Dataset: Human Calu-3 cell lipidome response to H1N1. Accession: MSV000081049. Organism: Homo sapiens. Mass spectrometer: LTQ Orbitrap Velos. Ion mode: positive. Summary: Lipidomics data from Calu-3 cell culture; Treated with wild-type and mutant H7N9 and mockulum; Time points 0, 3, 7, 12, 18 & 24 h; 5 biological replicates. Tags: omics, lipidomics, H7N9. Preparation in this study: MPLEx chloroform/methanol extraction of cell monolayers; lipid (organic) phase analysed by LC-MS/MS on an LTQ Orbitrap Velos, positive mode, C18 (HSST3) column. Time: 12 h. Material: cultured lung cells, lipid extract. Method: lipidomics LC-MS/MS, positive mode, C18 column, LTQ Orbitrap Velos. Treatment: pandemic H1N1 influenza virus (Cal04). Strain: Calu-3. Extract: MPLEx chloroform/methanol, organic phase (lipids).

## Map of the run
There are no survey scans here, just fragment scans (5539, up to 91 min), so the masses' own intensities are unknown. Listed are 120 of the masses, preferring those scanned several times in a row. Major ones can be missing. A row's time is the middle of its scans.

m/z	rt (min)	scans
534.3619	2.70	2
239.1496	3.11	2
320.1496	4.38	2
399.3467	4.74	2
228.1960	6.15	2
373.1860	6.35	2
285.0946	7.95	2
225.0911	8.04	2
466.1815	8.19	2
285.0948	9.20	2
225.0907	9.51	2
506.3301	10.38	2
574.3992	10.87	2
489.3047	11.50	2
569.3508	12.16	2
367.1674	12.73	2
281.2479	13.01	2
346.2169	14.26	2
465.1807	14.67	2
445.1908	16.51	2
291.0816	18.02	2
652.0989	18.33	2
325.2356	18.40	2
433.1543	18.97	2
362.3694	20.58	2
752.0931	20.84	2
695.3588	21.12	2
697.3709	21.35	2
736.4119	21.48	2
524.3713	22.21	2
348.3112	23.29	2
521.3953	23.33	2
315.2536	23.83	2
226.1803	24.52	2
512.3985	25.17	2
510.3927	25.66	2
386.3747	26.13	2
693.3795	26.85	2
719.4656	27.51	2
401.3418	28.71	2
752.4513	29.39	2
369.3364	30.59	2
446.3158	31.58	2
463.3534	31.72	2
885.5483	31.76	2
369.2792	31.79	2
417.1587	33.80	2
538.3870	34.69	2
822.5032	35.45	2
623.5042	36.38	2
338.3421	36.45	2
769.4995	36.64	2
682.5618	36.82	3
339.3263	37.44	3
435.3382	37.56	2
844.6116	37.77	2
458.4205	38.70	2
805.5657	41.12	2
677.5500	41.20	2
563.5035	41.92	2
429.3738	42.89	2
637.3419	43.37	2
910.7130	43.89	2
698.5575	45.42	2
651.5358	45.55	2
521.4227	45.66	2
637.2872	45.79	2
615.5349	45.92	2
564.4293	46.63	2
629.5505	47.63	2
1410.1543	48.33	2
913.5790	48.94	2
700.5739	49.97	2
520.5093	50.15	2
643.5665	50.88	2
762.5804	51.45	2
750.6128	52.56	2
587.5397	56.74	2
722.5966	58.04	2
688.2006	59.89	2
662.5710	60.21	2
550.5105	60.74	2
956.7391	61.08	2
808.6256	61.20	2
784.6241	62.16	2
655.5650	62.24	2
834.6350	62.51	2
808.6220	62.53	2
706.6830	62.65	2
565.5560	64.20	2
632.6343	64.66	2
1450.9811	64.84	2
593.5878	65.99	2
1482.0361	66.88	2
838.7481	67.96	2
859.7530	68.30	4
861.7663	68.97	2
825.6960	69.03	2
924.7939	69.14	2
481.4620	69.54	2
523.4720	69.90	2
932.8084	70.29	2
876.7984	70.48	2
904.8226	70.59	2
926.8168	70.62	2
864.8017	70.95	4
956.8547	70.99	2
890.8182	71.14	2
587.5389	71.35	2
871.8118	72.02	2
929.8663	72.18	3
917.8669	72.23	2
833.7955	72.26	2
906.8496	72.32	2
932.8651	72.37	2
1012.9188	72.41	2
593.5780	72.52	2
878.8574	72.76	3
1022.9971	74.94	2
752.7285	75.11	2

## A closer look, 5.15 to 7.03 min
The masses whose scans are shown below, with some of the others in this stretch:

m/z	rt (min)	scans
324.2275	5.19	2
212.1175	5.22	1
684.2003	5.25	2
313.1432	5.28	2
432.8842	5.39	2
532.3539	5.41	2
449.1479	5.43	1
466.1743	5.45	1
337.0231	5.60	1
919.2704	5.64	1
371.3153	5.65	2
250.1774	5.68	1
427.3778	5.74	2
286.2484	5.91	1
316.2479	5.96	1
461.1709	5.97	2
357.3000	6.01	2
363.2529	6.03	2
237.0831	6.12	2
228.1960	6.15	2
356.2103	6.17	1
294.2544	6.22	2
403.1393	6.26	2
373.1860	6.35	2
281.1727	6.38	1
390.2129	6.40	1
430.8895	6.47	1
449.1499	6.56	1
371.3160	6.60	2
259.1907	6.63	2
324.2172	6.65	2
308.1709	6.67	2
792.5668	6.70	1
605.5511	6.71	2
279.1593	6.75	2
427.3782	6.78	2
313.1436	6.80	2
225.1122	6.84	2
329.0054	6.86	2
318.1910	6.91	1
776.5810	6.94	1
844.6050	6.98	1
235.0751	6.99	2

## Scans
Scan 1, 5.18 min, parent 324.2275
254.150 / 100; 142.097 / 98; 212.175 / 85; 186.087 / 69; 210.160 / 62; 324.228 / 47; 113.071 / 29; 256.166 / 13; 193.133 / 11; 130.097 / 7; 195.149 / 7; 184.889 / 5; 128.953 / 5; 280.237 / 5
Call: Best ion formula, uncertain: C17H30N3O3+. Estimated probability 0.60.
Fragment ions:
- m/z 113.071 C5H9N2O+
- m/z 130.097 C5H12N3O+
- m/z 142.097 C6H12N3O+
- m/z 186.087 C7H12N3O3+
- m/z 193.133 C11H17N2O+
- m/z 195.149 C11H19N2O+
- m/z 210.160 C11H20N3O+
- m/z 212.175 C11H22N3O+
- m/z 254.150 C12H20N3O3+
- m/z 256.166 C12H22N3O3+
- m/z 280.237 C16H30N3O+
- m/z 324.228 C17H30N3O3+ (precursor)

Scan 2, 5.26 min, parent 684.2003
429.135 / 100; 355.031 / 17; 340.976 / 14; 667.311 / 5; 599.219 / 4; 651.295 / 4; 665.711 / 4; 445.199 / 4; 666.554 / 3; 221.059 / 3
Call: Likely siloxane background ion. A better scan would help confirm this. Estimated probability 0.93.

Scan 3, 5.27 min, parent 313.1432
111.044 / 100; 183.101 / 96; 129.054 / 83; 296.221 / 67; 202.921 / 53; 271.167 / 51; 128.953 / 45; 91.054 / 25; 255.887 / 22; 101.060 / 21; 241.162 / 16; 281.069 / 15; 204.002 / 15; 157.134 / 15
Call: Best ion formula, uncertain: C19H21O4+. A better scan would help confirm this.

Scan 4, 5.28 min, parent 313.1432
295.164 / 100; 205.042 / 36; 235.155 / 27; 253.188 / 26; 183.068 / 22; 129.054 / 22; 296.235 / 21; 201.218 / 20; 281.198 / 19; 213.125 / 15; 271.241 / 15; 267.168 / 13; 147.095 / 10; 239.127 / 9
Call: Best ion formula, uncertain: C19H21O4+. A better scan would help confirm this. Much of the strong signal is not assigned to this ion.

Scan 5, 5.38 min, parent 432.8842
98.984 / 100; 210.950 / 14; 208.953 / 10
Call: Likely inorganic or metal-containing ion. Estimated probability 0.80.

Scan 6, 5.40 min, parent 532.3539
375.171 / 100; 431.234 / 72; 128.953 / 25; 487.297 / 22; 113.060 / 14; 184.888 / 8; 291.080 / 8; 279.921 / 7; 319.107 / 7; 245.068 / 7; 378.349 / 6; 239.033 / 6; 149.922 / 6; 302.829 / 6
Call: Ranked ion formulas (unconfirmed): C33H46N3O3+ 0.16. Mass differences fit C2H7N to 487.297. Small ions: 113.060 C6H9O2+.

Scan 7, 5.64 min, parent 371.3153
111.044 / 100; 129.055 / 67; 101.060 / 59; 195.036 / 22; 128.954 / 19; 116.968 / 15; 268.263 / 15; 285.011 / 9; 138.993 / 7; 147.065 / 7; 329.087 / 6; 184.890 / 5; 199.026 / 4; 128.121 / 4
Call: [M+H]+ of C22H42O4; a weak lead is Di(2-ethylhexyl) adipate, CCCCC(CC)COC(=O)CCCCC(=O)OCC(CC)CCCC or something close to it. Estimated probability 0.66. Class: Fatty Acyls.
Fragment ions:
- m/z 101.060 C5H9O2+
- m/z 111.044 C6H7O2+
- m/z 129.055 C6H9O3+
- m/z 147.065 C6H11O4+
Structure candidates for C22H42O4 [M+H]+, most likely first:
- 37% Di(2-ethylhexyl) adipate, CCCCC(CC)COC(=O)CCCCC(=O)OCC(CC)CCCC
- 5% Dioctyl adipate, CCCCCCCCOC(=O)CCCCC(=O)OCCCCCCCC
- 58% not listed

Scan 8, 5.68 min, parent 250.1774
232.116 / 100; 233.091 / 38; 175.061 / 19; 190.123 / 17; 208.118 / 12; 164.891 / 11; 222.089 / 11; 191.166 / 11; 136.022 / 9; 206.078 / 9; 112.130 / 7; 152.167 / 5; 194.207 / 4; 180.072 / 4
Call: Ion formula C13H25NNaO2+; adduct and structure open. Another ion of the same compound would help confirm this. Much of the strong signal is not assigned to this ion.

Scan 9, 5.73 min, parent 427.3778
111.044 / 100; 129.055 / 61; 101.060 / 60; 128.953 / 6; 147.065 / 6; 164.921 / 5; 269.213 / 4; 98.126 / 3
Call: C26H51O4+; most likely C26H50O4 as [M+H]+. No structure assigned. Estimated probability 0.99. Class: Fatty Acyls.
Fragment ions:
- m/z 101.060 C5H9O2+
- m/z 111.044 C6H7O2+
- m/z 129.055 C6H9O3+
- m/z 147.065 C6H11O4+
Structure candidates for C26H50O4 [M+H]+, most likely first:
- 21% bis(8-methylnonyl) hexanedioate, CC(C)CCCCCCCOC(=O)CCCCC(=O)OCCCCCCCC(C)C
- 8% didecyl hexanedioate, CCCCCCCCCCOC(=O)CCCCC(=O)OCCCCCCCCCC
- 3% bis(5-methyl-2-propan-2-ylhexyl) hexanedioate, CC(C)CCC(COC(=O)CCCCC(=O)OCC(CCC(C)C)C(C)C)C(C)C
- 68% not listed

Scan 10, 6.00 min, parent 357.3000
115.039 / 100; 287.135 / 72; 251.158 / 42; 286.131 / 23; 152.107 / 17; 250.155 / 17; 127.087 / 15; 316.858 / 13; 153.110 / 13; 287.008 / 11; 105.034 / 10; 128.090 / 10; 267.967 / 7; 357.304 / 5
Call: C21H41O4+; most likely C21H40O4 as [M+H]+. No structure assigned. Much of the strong signal is not assigned to this ion.

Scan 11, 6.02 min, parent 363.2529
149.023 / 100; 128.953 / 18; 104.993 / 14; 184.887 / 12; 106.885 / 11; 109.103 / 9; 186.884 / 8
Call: Ion formula C22H35O4+; adduct and structure open. A better scan would help confirm this. Estimated probability 0.93.
Fragment ions:
- m/z 149.023 C8H5O3+

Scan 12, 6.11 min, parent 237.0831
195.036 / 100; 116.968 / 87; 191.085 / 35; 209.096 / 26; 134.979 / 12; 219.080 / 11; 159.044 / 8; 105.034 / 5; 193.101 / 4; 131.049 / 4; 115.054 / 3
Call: Likely inorganic or metal-containing ion. A better scan would help confirm this. Estimated probability 0.91.

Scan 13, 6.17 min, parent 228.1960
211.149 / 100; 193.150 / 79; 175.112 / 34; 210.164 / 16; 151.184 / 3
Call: Ion formula C13H26NO2+; adduct and structure open. Much of the strong signal is not assigned to this ion.

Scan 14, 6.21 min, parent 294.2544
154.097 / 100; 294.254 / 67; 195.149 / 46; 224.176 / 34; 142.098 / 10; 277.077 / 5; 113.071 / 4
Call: Best ion formula, uncertain: C17H32N3O+. Estimated probability 0.50.
Fragment ions:
- m/z 142.098 C6H12N3O+
- m/z 154.097 C7H12N3O+
- m/z 195.149 C11H19N2O+
- m/z 224.176 C12H22N3O+
- m/z 294.254 C17H32N3O+ (precursor)

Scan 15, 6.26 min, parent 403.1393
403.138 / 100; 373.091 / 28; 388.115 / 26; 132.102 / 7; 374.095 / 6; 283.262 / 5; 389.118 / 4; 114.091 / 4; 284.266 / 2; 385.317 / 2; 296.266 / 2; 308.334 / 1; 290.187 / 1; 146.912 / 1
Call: C21H23O8+; most likely C21H22O8 as [M+H]+. No structure assigned. Estimated probability 0.91. Class: Flavonoids.
Fragment ions:
- m/z 373.091 C19H17O8+
- m/z 388.115 C20H20O8+•
- m/z 403.138 C21H23O8+ (precursor)

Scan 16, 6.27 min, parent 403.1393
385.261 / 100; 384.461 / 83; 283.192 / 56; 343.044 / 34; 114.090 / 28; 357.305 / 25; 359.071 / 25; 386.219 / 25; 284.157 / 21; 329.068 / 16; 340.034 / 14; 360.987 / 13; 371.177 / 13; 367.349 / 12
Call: Ion formula C21H23O8+; adduct and structure open. A better scan would help confirm this. Much of the strong signal is not assigned to this ion.

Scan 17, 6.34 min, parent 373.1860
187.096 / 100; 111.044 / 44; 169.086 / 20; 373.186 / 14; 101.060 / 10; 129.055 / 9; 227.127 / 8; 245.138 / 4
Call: Ion formula C18H29O8+; adduct and structure open. Estimated probability 0.96.
Fragment ions:
- m/z 101.060 C5H9O2+
- m/z 111.044 C6H7O2+
- m/z 129.055 C6H9O3+
- m/z 169.086 C9H13O3+
- m/z 187.096 C9H15O4+
- m/z 227.127 C12H19O4+
- m/z 373.186 C18H29O8+ (precursor)

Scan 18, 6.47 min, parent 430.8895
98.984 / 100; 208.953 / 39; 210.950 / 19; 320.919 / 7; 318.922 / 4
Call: Likely inorganic or metal-containing ion. Estimated probability 0.80.

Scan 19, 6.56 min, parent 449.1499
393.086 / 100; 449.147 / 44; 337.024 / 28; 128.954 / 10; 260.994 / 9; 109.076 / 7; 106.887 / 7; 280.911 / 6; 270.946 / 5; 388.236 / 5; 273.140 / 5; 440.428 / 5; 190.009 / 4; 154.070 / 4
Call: Best ion formula, uncertain: C19H31O8P2+. A better scan would help confirm this. Estimated probability 0.69.
Fragment ions:
- m/z 260.994 C5H11O8P2+
- m/z 337.024 C11H15O8P2+
- m/z 393.086 C15H23O8P2+
- m/z 449.147 C19H31O8P2+ (precursor)
Structure candidates for C19H30O8P2 [M+H]+, most likely first:
- 32% CC(C)(C)c1ccc(OP2(=O)OCC3(COP(=O)(O)OC3)CO2)c(C(C)(C)C)c1
- 68% not listed

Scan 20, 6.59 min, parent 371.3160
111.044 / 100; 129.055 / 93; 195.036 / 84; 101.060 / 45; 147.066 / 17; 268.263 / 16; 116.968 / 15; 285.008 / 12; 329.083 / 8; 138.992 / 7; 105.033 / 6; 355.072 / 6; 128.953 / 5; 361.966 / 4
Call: [M+H]+ of C22H42O4; a weak lead is Di(2-ethylhexyl) adipate, CCCCC(CC)COC(=O)CCCCC(=O)OCC(CC)CCCC or something close to it. Estimated probability 0.69. Class: Fatty Acyls.
Fragment ions:
- m/z 101.060 C5H9O2+
- m/z 105.033 C7H5O+
- m/z 111.044 C6H7O2+
- m/z 129.055 C6H9O3+
- m/z 147.066 C6H11O4+
Structure candidates for C22H42O4 [M+H]+, most likely first:
- 39% Di(2-ethylhexyl) adipate, CCCCC(CC)COC(=O)CCCCC(=O)OCC(CC)CCCC
- 5% Dioctyl adipate, CCCCCCCCOC(=O)CCCCC(=O)OCCCCCCCC
- 56% not listed

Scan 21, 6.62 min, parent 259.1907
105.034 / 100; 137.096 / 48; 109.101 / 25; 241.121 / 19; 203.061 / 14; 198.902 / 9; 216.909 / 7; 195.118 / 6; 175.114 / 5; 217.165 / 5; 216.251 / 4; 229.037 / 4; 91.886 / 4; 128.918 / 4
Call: Best ion formula, uncertain: C14H27O4+. A better scan would help confirm this. Estimated probability 0.77.
Fragment ions:
- m/z 105.034 C7H5O+
- m/z 109.101 C8H13+
- m/z 137.096 C9H13O+

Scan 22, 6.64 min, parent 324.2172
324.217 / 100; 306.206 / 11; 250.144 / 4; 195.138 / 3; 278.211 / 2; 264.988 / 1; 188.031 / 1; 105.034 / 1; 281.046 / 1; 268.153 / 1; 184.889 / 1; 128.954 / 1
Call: C18H30NO4+; most likely C18H29NO4 as [M+H]+. No structure assigned. Estimated probability 0.92.
Fragment ions:
- m/z 105.034 C7H5O+
- m/z 195.138 C12H19O2+
- m/z 250.144 C14H20NO3+
- m/z 278.211 C17H28NO2+
- m/z 306.206 C18H28NO3+
- m/z 324.217 C18H30NO4+ (precursor)

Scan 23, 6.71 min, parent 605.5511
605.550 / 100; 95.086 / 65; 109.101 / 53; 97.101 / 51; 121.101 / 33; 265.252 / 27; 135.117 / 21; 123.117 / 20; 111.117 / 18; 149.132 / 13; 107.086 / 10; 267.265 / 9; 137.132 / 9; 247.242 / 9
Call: C39H73O4+; most likely C39H74O5 as [M+H-H2O]+. No structure assigned. Estimated probability 0.93. Class: Glycerolipids.
Fragment ions:
- m/z 95.086 C7H11+
- m/z 97.101 C7H13+
- m/z 107.086 C8H11+
- m/z 109.101 C8H13+
- m/z 111.117 C8H15+
- m/z 121.101 C9H13+
- m/z 123.117 C9H15+
- m/z 135.117 C10H15+
- m/z 137.132 C10H17+
- m/z 149.132 C11H17+
- m/z 247.242 C18H31+
- m/z 265.252 C18H33O+
- m/z 605.550 C39H73O4+ (precursor)

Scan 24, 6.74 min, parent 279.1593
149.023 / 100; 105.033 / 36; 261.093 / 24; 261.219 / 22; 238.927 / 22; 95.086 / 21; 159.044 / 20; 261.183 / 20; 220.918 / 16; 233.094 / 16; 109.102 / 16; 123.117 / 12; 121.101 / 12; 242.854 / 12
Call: C16H23O4+; most likely C16H22O4 as [M+H]+. No structure assigned. Estimated probability 0.84. Class: Benzene and substituted derivatives.
Fragment ions:
- m/z 95.086 C7H11+
- m/z 105.033 C7H5O+
- m/z 109.102 C8H13+
- m/z 121.101 C9H13+
- m/z 123.117 C9H15+
- m/z 149.023 C8H5O3+
Structure candidates for C16H22O4 [M+H]+, most likely first:
- 9% Dibutyl phthalate, CCCCOC(=O)c1ccccc1C(=O)OCCCC
- 3% Octyl hydrogen phthalate, CCCCCCCCOC(=O)c1ccccc1C(=O)O
- 88% not listed

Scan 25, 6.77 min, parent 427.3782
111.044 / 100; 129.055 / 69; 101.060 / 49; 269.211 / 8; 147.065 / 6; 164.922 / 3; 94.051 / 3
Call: C26H51O4+; most likely C26H50O4 as [M+H]+. No structure assigned. Estimated probability 0.99. Class: Fatty Acyls.
Fragment ions:
- m/z 101.060 C5H9O2+
- m/z 111.044 C6H7O2+
- m/z 129.055 C6H9O3+
- m/z 147.065 C6H11O4+
- m/z 269.211 C16H29O3+
Structure candidates for C26H50O4 [M+H]+, most likely first:
- 21% bis(8-methylnonyl) hexanedioate, CC(C)CCCCCCCOC(=O)CCCCC(=O)OCCCCCCCC(C)C
- 8% didecyl hexanedioate, CCCCCCCCCCOC(=O)CCCCC(=O)OCCCCCCCCCC
- 3% bis(5-methyl-2-propan-2-ylhexyl) hexanedioate, CC(C)CCC(COC(=O)CCCCC(=O)OCC(CCC(C)C)C(C)C)C(C)C
- 68% not listed

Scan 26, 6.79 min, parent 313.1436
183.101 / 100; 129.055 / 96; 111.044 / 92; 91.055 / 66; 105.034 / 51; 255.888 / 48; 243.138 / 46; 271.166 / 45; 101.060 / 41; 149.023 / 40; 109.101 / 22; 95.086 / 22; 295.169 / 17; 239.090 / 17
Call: C19H21O4+; most likely C19H20O4 as [M+H]+. No structure assigned. Estimated probability 0.83.
Fragment ions:
- m/z 91.055 C7H7+
- m/z 95.086 C7H11+
- m/z 101.060 C5H9O2+
- m/z 105.034 C7H5O+
- m/z 109.101 C8H13+
- m/z 111.044 C6H7O2+
- m/z 129.055 C6H9O3+
- m/z 149.023 C8H5O3+
- m/z 183.101 C10H15O3+
- m/z 243.138 C16H19O2+

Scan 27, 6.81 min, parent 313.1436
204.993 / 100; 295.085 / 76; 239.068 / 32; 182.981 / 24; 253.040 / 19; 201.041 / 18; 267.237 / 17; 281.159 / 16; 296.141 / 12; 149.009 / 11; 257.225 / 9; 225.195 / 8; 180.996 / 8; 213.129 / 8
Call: Ion formula C19H21O4+; adduct and structure open. A better scan would help confirm this. Much of the strong signal is not assigned to this ion.

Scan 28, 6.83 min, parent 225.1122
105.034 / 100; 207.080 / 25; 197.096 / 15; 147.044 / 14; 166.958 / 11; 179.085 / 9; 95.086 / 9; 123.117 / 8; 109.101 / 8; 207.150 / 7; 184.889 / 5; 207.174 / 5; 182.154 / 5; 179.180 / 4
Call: Best ion formula, uncertain: C12H17O4+. Estimated probability 0.70.
Fragment ions:
- m/z 95.086 C7H11+
- m/z 105.034 C7H5O+
- m/z 109.101 C8H13+
- m/z 123.117 C9H15+
- m/z 147.044 C9H7O2+

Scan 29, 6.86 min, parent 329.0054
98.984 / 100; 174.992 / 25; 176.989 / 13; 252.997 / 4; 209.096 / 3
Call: Ranked ion formulas (unconfirmed): C6H11N4O8P2+ 0.09.

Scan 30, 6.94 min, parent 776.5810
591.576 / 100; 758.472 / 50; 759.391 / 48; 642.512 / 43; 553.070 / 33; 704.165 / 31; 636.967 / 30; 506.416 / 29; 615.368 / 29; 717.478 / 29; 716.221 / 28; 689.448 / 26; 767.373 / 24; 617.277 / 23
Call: Best ion formula, uncertain: C42H83NO9P+.

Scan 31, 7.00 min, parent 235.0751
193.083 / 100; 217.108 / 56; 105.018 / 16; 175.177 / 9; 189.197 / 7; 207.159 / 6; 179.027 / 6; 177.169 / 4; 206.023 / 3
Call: Best ion formula, uncertain: C16H11O2+. A better scan would help confirm this. Much of the strong signal is not assigned to this ion.

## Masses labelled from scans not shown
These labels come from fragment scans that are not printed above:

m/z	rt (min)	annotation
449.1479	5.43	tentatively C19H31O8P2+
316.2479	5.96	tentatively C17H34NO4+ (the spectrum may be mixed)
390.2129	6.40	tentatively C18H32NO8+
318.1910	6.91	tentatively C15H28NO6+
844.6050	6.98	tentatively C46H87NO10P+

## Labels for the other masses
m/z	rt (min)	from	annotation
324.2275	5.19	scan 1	tentatively C17H30N3O3+
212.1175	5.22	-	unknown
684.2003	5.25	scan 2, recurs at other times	probably a siloxane background ion (perhaps background, or a peak's tail)
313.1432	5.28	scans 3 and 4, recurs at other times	tentatively C19H21O4+ (perhaps background, or a peak's tail)
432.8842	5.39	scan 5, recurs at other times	probably an inorganic or metal-containing ion (perhaps background, or a peak's tail)
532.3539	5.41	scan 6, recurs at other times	unknown (perhaps background, or a peak's tail)
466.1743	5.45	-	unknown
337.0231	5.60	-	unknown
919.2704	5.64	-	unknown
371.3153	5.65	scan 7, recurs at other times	tentatively Di(2-ethylhexyl) adipate or an isomer, C22H42O4 [M+H]+, usually a lab contaminant (perhaps background, or a peak's tail)
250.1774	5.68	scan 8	probably C13H25NNaO2+ (the spectrum may be mixed)
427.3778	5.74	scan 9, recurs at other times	probably C26H50O4 [M+H]+ (perhaps background, or a peak's tail)
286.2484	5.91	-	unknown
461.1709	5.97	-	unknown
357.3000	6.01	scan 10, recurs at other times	probably C21H40O4 [M+H]+ (the spectrum may be mixed) (perhaps background, or a peak's tail)
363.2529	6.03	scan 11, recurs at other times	probably C22H35O4+ (perhaps background, or a peak's tail)
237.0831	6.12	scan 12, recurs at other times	probably an inorganic or metal-containing ion (perhaps background, or a peak's tail)
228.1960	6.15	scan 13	probably C13H26NO2+ (the spectrum may be mixed)
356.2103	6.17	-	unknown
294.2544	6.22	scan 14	tentatively C17H32N3O+
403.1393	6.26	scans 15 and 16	probably C21H22O8 [M+H]+
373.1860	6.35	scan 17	C18H29O8+
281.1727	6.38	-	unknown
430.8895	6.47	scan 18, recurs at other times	probably an inorganic or metal-containing ion (perhaps background, or a peak's tail)
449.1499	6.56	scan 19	tentatively C19H31O8P2+
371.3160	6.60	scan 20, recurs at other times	tentatively Di(2-ethylhexyl) adipate or an isomer, C22H42O4 [M+H]+, usually a lab contaminant (perhaps background, or a peak's tail)
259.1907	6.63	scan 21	tentatively C14H27O4+
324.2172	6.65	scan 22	probably C18H29NO4 [M+H]+
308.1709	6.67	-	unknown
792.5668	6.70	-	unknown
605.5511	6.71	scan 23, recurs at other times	probably C39H74O5 [M+H-H2O]+ (perhaps background, or a peak's tail)
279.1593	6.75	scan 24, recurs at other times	probably C16H22O4 [M+H]+ (perhaps background, or a peak's tail)
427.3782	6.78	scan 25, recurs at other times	probably C26H50O4 [M+H]+ (perhaps background, or a peak's tail)
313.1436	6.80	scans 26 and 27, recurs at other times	probably C19H20O4 [M+H]+ (perhaps background, or a peak's tail)
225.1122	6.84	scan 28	tentatively C12H17O4+
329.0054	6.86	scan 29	unknown
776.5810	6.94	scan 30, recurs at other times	tentatively C42H83NO9P+ (perhaps background, or a peak's tail)
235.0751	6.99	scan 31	tentatively C16H11O2+ (the spectrum may be mixed)